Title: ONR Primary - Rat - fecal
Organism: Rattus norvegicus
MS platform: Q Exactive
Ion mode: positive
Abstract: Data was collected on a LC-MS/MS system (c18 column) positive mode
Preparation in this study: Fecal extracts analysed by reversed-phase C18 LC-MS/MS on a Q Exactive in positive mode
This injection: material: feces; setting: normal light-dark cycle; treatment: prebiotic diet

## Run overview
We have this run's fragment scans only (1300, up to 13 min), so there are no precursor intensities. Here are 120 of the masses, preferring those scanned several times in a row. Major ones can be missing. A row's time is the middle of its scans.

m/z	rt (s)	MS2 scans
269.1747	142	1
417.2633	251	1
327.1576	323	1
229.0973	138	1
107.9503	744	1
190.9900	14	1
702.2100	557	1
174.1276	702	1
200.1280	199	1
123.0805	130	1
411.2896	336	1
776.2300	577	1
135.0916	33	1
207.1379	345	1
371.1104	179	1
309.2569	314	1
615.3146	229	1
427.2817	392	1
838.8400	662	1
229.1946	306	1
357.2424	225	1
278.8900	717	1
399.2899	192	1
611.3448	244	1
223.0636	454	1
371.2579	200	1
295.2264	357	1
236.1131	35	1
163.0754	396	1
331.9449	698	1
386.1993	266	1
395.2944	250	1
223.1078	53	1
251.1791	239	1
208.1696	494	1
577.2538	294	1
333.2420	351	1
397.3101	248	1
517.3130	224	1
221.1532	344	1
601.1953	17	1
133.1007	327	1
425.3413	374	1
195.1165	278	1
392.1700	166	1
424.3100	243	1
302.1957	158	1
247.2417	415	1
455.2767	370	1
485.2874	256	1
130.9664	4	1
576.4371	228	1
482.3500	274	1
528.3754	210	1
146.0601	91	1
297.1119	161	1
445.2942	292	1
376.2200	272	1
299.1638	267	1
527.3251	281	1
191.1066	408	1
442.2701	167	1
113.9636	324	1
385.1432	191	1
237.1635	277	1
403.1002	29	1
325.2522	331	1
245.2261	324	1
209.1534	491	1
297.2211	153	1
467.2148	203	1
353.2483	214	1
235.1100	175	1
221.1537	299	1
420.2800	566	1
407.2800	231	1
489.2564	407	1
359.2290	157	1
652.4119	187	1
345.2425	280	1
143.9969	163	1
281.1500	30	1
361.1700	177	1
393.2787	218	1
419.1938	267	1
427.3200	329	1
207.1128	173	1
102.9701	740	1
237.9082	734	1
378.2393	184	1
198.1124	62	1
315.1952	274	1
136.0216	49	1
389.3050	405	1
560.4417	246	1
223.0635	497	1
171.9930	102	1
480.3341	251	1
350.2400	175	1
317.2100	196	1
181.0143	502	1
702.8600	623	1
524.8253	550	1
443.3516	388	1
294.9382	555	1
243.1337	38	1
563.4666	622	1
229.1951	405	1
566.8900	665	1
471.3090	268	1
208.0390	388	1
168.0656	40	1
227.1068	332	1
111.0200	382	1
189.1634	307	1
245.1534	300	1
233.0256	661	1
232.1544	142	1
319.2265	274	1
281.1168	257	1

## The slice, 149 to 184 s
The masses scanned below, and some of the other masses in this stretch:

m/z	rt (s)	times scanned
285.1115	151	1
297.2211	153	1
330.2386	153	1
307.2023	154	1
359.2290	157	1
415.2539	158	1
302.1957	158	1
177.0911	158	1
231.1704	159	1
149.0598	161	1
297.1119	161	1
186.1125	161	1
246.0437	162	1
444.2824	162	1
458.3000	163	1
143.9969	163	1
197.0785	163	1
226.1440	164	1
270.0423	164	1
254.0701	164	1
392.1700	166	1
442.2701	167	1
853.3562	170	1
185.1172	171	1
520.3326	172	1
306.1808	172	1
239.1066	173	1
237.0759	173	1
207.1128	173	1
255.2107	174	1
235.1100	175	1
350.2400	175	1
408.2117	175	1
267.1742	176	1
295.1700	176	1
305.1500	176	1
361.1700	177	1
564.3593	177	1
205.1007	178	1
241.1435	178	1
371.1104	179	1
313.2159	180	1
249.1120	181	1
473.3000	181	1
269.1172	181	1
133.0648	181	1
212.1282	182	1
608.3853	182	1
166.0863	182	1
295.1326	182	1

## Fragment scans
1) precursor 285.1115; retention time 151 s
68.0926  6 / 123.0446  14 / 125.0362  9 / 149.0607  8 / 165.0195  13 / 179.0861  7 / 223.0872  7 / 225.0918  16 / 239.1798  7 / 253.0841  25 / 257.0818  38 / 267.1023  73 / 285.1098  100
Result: Mass differences fit H2O to 267.1023, C2H4 to 257.0818, C2H4O2 to 225.0918. Fragments with one fitting formula: 123.0446 C7H7O2+. No formula scored well. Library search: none.

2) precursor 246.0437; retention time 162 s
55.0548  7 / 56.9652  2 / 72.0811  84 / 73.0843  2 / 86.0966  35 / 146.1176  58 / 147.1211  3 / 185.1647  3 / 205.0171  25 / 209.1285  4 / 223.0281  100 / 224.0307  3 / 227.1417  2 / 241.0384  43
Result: Fragments with one fitting formula: 72.0811 C4H10N+, 55.0548 C4H7+. No formula scored well. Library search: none.

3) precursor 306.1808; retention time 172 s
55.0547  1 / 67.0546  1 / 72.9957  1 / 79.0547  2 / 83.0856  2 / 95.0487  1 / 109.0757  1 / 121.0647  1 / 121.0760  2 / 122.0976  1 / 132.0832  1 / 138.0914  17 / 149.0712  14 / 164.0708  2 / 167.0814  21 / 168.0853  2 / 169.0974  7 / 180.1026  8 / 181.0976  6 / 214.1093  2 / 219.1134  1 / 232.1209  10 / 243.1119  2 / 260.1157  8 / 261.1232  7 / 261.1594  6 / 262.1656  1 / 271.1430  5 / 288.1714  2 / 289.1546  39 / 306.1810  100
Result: Best ion formula, uncertain: C16H24N3O3+. Confidence 0.86.
Annotated peaks: 306.1810 precursor; 289.1546 C16H21N2O3+ (NH3 lost); 288.1714 C16H22N3O2+ (H2O lost); 261.1594 C15H21N2O2+ (CH3NO lost); 261.1232 C14H17N2O3+ (C2H7N lost); 260.1157 C14H16N2O3+•; 232.1209 C13H16N2O2+•; 181.0976 C9H13N2O2+ (C7H11NO lost); 180.1026 C10H14NO2+ (C6H10N2O lost); 169.0974 C8H13N2O2+ (C8H11NO lost); 167.0814 C8H11N2O2+ (C8H13NO lost); 149.0712 C8H9N2O+ (C8H15NO2 lost); 138.0914 C8H12NO+ (C8H12N2O2 lost); 121.0760 C7H9N2+ (C9H15NO3 lost); 83.0856 C6H11+; 79.0547 C6H7+

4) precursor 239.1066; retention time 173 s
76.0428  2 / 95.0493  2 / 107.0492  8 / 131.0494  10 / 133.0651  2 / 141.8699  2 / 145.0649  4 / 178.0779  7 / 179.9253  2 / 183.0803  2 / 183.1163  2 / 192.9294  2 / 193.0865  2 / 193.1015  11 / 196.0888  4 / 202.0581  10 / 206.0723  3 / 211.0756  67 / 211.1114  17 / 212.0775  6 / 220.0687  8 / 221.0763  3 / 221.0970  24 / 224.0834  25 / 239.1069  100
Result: Ion formula C16H15O2+; adduct and structure open. Confidence 1.00.
Annotated peaks: 239.1069 precursor; 224.0834 C15H12O2+•; 221.0970 C16H13O+ (H2O lost); 211.1114 C15H15O+ (CO lost); 211.0756 C14H11O2+ (C2H4 lost); 193.1015 C15H13+ (CH2O2 lost); 178.0779 C14H10+•; 145.0649 C10H9O+ (C6H6O lost); 131.0494 C9H7O+ (C7H8O lost); 107.0492 C7H7O+ (C9H8O lost)

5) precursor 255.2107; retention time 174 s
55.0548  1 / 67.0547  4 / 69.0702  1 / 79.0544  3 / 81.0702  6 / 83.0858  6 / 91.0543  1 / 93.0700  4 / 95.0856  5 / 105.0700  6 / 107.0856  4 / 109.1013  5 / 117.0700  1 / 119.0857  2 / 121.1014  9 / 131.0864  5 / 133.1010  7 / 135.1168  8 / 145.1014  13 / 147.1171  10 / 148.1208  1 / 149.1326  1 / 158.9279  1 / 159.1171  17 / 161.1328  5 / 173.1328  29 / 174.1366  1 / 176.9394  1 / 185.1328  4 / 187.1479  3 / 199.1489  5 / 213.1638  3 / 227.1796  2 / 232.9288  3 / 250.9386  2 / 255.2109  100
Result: Ion formula C19H27+; adduct and structure open. Confidence 1.00. Class: Steroids and steroid derivatives.
Annotated peaks: 255.2109 precursor; 227.1796 C17H23+ (C2H4 lost); 213.1638 C16H21+ (C3H6 lost); 199.1489 C15H19+ (C4H8 lost); 187.1479 C14H19+ (C5H8 lost); 185.1328 C14H17+ (C5H10 lost); 173.1328 C13H17+ (C6H10 lost); 161.1328 C12H17+ (C7H10 lost); 159.1171 C12H15+ (C7H12 lost); 147.1171 C11H15+ (C8H12 lost); 145.1014 C11H13+ (C8H14 lost); 135.1168 C10H15+ (C9H12 lost); 133.1010 C10H13+ (C9H14 lost); 131.0864 C10H11+ (C9H16 lost); 121.1014 C9H13+ (C10H14 lost); 119.0857 C9H11+ (C10H16 lost); 117.0700 C9H9+ (C10H18 lost); 109.1013 C8H13+ (C11H14 lost); 107.0856 C8H11+ (C11H16 lost); 105.0700 C8H9+ (C11H18 lost); 95.0856 C7H11+ (C12H16 lost); 93.0700 C7H9+ (C12H18 lost); 91.0543 C7H7+ (C12H20 lost); 83.0858 C6H11+ (C13H16 lost); 81.0702 C6H9+ (C13H18 lost); 79.0544 C6H7+ (C13H20 lost); 67.0547 C5H7+ (C14H20 lost); 55.0548 C4H7+

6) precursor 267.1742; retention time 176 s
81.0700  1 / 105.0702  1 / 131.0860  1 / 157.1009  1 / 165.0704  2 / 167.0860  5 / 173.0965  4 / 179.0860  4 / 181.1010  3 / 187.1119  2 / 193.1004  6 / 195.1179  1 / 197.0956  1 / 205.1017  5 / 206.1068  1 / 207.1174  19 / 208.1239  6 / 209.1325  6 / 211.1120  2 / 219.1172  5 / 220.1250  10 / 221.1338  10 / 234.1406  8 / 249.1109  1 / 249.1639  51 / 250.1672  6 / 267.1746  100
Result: Ion formula C19H23O+; adduct and structure open. Confidence 0.99.
Annotated peaks: 267.1746 precursor; 249.1639 C19H21+ (H2O lost); 234.1406 C18H18+•; 220.1250 C17H16+•; 219.1172 C17H15+; 211.1120 C15H15O+ (C4H8 lost); 209.1325 C16H17+ (C3H6O lost); 208.1239 C16H16+•; 207.1174 C16H15+ (C3H8O lost); 205.1017 C16H13+; 193.1004 C15H13+ (C4H10O lost); 181.1010 C14H13+ (C5H10O lost); 179.0860 C14H11+ (C5H12O lost); 173.0965 C12H13O+ (C7H10 lost); 167.0860 C13H11+ (C6H12O lost)

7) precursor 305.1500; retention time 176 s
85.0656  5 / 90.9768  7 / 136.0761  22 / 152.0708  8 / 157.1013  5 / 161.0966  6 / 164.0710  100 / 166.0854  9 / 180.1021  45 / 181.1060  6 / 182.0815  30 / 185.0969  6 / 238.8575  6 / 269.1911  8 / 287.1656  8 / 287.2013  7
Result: Ion formula C16H21N2O4+; adduct and structure open. Confidence 1.00. Class: Pyridines and derivatives.
Annotated peaks: 185.0969 C13H13O+ (C3H8N2O3 lost); 182.0815 C9H12NO3+ (C7H9NO lost); 180.1021 C10H14NO2+ (C6H7NO2 lost); 164.0710 C9H10NO2+ (C7H11NO2 lost); 161.0966 C11H13O+ (C5H8N2O3 lost); 157.1013 C12H13+ (C4H8N2O4 lost); 152.0708 C8H10NO2+ (C8H11NO2 lost); 136.0761 C8H10NO+ (C8H11NO3 lost); 85.0656 C5H9O+

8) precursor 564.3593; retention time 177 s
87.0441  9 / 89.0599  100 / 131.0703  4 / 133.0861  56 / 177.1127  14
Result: [M+NH4]+ of dodecaethylene glycol (C24H50O13); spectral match. OCCOCCOCCOCCOCCOCCOCCOCCOCCOCCOCCOCCO. (Organooxygen compounds).
Annotated peaks: 177.1127 C8H17O4+; 133.0861 C6H13O3+; 131.0703 C6H11O3+; 89.0599 C4H9O2+; 87.0441 C4H7O2+

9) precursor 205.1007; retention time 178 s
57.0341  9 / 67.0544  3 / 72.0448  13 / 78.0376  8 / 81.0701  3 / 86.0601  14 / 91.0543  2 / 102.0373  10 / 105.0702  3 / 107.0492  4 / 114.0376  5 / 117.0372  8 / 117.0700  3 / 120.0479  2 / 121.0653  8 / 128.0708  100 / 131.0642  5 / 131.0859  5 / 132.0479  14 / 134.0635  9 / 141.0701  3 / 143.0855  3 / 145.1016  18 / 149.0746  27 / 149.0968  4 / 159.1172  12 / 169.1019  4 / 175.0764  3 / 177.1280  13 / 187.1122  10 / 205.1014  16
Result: Likely formula C8H16N2O2S ([M+H]+, ion C8H17N2O2S+). Confidence 0.91. Class: Carboxylic acids and derivatives.
Possible structures for C8H16N2O2S [M+H]+ (probability): CCC(=O)NCCC(=O)NCCS (in silico): 10%; not listed: 90%
Annotated peaks: 205.1014 precursor; 149.0746 C5H13N2OS+ (C3H4O lost); 134.0635 C5H12NOS+ (C3H5NO lost); 132.0479 C5H10NOS+ (C3H7NO lost); 131.0642 C5H11N2S+ (C3H6O2 lost); 128.0708 C6H10NO2+ (C2H7NS lost); 121.0653 C8H9O+; 117.0372 C5H9OS+ (C3H8N2O lost); 114.0376 C5H8NS+ (C3H9NO2 lost); 102.0373 C4H8NS+ (C4H9NO2 lost); 86.0601 C4H8NO+ (C4H9NOS lost); 78.0376 C2H8NS+ (C6H9NO2 lost); 72.0448 C3H6NO+ (C5H11NOS lost); 57.0341 C3H5O+ (C5H12N2OS lost)

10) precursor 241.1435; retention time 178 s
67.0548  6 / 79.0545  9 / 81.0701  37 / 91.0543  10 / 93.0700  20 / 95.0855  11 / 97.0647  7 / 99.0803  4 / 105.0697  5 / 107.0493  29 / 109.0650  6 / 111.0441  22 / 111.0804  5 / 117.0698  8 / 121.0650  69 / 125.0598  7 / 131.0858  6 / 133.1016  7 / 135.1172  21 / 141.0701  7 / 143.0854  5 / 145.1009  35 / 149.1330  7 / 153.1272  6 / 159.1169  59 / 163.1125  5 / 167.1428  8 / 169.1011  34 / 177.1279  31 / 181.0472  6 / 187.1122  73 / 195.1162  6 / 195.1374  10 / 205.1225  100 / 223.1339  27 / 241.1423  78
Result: Likely formula C13H20O4 ([M+H]+, ion C13H21O4+). Confidence 0.80.
Annotated peaks: 241.1423 precursor; 223.1339 C13H19O3+ (H2O lost); 205.1225 C13H17O2+ (2 H2O lost); 195.1374 C12H19O2+ (CH2O2 lost); 187.1122 C13H15O+ (3 H2O lost); 177.1279 C12H17O+ (CH2O2 + H2O lost); 169.1011 C13H13+; 167.1428 C11H19O+ (C2H2O3 lost); 163.1125 C11H15O+ (C2H6O3 lost); 159.1169 C12H15+; 153.1272 C10H17O+ (C3H4O3 lost); 149.1330 C11H17+ (C2H4O4 lost); 145.1009 C11H13+; 143.0854 C11H11+; 141.0701 C11H9+; 135.1172 C10H15+ (C3H6O4 lost); 133.1016 C10H13+ (C3H8O4 lost); 131.0858 C10H11+; 125.0598 C7H9O2+ (C6H12O2 lost); 121.0650 C8H9O+ (C5H12O3 lost); 117.0698 C9H9+; 111.0804 C7H11O+ (C6H10O3 lost); 111.0441 C6H7O2+ (C7H14O2 lost); 109.0650 C7H9O+ (C6H12O3 lost); 107.0493 C7H7O+ (C6H14O3 lost); 105.0697 C8H9+ (C5H12O4 lost); 99.0803 C6H11O+ (C7H10O3 lost); 97.0647 C6H9O+ (C7H12O3 lost); 95.0855 C7H11+ (C6H10O4 lost); 93.0700 C7H9+ (C6H12O4 lost); 91.0543 C7H7+ (C6H14O4 lost); 81.0701 C6H9+ (C7H12O4 lost); 79.0545 C6H7+ (C7H14O4 lost); 67.0548 C5H7+ (C8H14O4 lost)

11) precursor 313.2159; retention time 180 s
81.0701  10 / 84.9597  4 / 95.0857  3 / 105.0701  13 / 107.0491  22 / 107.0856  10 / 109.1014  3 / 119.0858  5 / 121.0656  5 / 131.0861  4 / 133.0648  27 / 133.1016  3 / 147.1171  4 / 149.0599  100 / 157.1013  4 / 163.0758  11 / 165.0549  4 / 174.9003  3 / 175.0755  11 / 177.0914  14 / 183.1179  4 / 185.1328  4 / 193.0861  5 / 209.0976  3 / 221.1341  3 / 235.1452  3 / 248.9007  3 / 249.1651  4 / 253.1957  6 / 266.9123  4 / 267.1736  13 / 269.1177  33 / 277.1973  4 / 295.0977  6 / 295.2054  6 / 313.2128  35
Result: Ion formula C21H29O2+; adduct and structure open. May be an in-source fragment. Confidence 0.99.
Annotated peaks: 313.2128 precursor; 295.2054 C21H27O+ (H2O lost); 267.1736 C19H23O+ (C2H6O lost); 253.1957 C19H25+ (C2H4O2 lost); 249.1651 C19H21+; 177.0914 C11H13O2+ (C10H16 lost); 175.0755 C11H11O2+ (C10H18 lost); 163.0758 C10H11O2+ (C11H18 lost); 149.0599 C9H9O2+ (C12H20 lost); 147.1171 C11H15+ (C10H14O2 lost); 133.0648 C9H9O+ (C12H20O lost); 121.0656 C8H9O+ (C13H20O lost); 119.0858 C9H11+ (C12H18O2 lost); 107.0856 C8H11+; 107.0491 C7H7O+; 105.0701 C8H9+; 81.0701 C6H9+

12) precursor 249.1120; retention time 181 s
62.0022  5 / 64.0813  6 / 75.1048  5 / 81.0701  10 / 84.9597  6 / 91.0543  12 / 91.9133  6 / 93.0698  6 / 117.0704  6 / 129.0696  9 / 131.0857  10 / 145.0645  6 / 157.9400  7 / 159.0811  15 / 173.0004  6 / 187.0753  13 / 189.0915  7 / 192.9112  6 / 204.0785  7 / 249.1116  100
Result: Ion formula C14H17O4+; adduct and structure open. Confidence 0.99.
Annotated peaks: 249.1116 precursor; 204.0785 C12H12O3+•; 189.0915 C12H13O2+ (C2H4O2 lost); 187.0753 C12H11O2+ (C2H6O2 lost); 159.0811 C11H11O+ (C3H6O3 lost); 145.0645 C10H9O+ (C4H8O3 lost); 131.0857 C10H11+ (C4H6O4 lost); 129.0696 C10H9+ (C4H8O4 lost); 117.0704 C9H9+ (C5H8O4 lost); 93.0698 C7H9+ (C7H8O4 lost); 91.0543 C7H7+ (C7H10O4 lost); 81.0701 C6H9+ (C8H8O4 lost)

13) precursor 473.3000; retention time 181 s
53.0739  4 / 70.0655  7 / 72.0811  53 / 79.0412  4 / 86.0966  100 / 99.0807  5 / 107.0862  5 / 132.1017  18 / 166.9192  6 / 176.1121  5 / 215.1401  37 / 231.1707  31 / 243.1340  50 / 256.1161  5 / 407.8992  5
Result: Fragments with one fitting formula: 86.0966 C5H12N+, 72.0811 C4H10N+, 70.0655 C4H8N+. Commonly read as 86.0966 (leucine or isoleucine immonium), though other structures fit. Candidate ion formulas, none certain: C27H41N2O5+ 0.35. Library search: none.

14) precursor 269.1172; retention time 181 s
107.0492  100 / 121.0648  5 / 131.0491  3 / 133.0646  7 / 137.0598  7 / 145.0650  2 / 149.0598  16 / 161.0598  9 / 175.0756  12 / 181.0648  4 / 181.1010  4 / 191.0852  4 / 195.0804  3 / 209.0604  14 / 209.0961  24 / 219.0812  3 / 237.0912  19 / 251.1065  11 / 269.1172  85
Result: Ion formula C17H17O3+; adduct and structure open. Confidence 1.00.
Annotated peaks: 269.1172 precursor; 251.1065 C17H15O2+ (H2O lost); 237.0912 C16H13O2+ (CH4O lost); 209.0961 C15H13O+ (C2H4O2 lost); 209.0604 C14H9O2+ (C3H8O lost); 181.0648 C13H9O+ (C4H8O2 lost); 175.0756 C11H11O2+ (C6H6O lost); 161.0598 C10H9O2+ (C7H8O lost); 149.0598 C9H9O2+ (C8H8O lost); 137.0598 C8H9O2+ (C9H8O lost); 133.0646 C9H9O+ (C8H8O2 lost); 121.0648 C8H9O+ (C9H8O2 lost); 107.0492 C7H7O+ (C10H10O2 lost)

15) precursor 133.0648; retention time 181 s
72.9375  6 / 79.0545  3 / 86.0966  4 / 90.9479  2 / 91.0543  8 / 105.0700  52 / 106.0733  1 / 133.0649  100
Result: Ion formula C9H9O+; adduct and structure open. Confidence 1.00.
Annotated peaks: 133.0649 precursor; 105.0700 C8H9+ (CO lost); 91.0543 C7H7+ (C2H2O lost); 79.0545 C6H7+ (C3H2O lost)

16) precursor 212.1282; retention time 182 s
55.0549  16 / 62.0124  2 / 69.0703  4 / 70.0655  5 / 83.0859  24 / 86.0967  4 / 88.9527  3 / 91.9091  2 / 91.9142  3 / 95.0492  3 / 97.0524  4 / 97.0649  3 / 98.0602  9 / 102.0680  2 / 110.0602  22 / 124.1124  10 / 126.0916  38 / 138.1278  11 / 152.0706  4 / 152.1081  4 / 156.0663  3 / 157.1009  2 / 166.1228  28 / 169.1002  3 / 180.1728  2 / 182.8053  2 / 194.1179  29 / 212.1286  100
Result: Ion formula C11H18NO3+; adduct and structure open. Confidence 0.99.
Annotated peaks: 212.1286 precursor; 194.1179 C11H16NO2+ (H2O lost); 166.1228 C10H16NO+ (CH2O2 lost); 156.0663 C7H10NO3+ (C4H8 lost); 152.1081 C9H14NO+ (C2H4O2 lost); 152.0706 C8H10NO2+ (C3H8O lost); 138.1278 C9H16N+ (C2H2O3 lost); 126.0916 C7H12NO+ (C4H6O2 lost); 124.1124 C8H14N+ (C3H4O3 lost); 110.0602 C6H8NO+ (C5H10O2 lost); 98.0602 C5H8NO+ (C6H10O2 lost); 97.0649 C6H9O+ (C5H9NO2 lost); 95.0492 C6H7O+ (C5H11NO2 lost); 86.0967 C5H12N+ (C6H6O3 lost); 83.0859 C6H11+ (C5H7NO3 lost); 70.0655 C4H8N+ (C7H10O3 lost); 69.0703 C5H9+ (C6H9NO3 lost); 55.0549 C4H7+ (C7H11NO3 lost)

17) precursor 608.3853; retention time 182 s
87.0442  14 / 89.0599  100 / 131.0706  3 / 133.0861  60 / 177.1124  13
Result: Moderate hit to HO-PEG13-OH, OCCOCCOCCOCCOCCOCCOCCOCCOCCOCCOCCOCCOCCO; C26H54O14 as [M+NH4]+. The formula is firmer than the structure.
Annotated peaks: 177.1124 C8H17O4+; 133.0861 C6H13O3+; 89.0599 C4H9O2+; 87.0442 C4H7O2+

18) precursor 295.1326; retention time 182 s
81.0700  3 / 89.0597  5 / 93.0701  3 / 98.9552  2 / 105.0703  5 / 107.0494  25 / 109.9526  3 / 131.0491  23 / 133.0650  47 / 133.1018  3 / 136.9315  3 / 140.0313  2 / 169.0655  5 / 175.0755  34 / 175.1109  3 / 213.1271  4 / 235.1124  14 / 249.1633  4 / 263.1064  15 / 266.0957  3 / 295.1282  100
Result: Mass differences fit CH4O to 263.1064, C2H4O2 to 235.1124. Candidate ion formulas, none certain: C19H19O3+ 0.88. Assuming C19H19O3+: fragment formulas: 263.1064 C18H15O2+, 235.1124 C17H15O+, 213.1271 C15H17O+, 175.0755 C11H11O2+, 169.0655 C12H9O+, 133.1018 C10H13+, 133.0650 C9H9O+, 131.0491 C9H7O+, 107.0494 C7H7O+, 105.0703 C8H9+, 93.0701 C7H9+, 81.0700 C6H9+. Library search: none.

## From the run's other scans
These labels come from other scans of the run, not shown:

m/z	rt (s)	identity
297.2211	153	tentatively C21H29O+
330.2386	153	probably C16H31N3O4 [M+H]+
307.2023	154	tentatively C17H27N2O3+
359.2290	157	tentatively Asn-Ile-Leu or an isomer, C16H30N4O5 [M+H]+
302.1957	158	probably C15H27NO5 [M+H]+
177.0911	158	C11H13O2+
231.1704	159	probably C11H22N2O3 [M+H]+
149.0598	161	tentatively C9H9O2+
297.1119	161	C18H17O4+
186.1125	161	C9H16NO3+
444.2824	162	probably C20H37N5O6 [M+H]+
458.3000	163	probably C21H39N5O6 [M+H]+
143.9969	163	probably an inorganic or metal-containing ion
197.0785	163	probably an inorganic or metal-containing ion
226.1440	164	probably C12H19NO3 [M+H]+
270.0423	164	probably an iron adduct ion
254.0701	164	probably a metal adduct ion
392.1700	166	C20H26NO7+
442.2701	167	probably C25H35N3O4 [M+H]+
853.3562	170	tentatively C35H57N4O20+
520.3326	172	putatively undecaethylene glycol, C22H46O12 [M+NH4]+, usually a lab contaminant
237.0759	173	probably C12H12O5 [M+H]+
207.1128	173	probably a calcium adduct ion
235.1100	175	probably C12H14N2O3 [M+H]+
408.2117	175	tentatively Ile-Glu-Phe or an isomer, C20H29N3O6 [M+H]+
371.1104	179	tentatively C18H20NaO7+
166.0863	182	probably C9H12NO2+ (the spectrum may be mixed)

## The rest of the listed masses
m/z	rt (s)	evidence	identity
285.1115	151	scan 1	unknown
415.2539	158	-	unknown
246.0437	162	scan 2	unknown
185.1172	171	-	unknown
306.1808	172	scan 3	tentatively C16H24N3O3+
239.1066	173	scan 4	C16H15O2+
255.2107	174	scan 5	C19H27+
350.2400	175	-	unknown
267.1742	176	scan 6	C19H23O+
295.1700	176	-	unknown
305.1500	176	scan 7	C16H21N2O4+
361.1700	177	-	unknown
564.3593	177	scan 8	putatively dodecaethylene glycol, C24H50O13 [M+NH4]+, usually a lab contaminant
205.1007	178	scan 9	probably C8H16N2O2S [M+H]+
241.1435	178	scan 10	probably C13H20O4 [M+H]+
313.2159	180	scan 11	C21H29O2+
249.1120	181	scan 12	C14H17O4+
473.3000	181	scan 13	unknown
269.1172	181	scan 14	C17H17O3+
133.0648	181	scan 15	C9H9O+
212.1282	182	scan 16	C11H18NO3+
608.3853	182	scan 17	tentatively HO-PEG13-OH or an isomer, C26H54O14 [M+NH4]+, usually a lab contaminant
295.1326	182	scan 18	unknown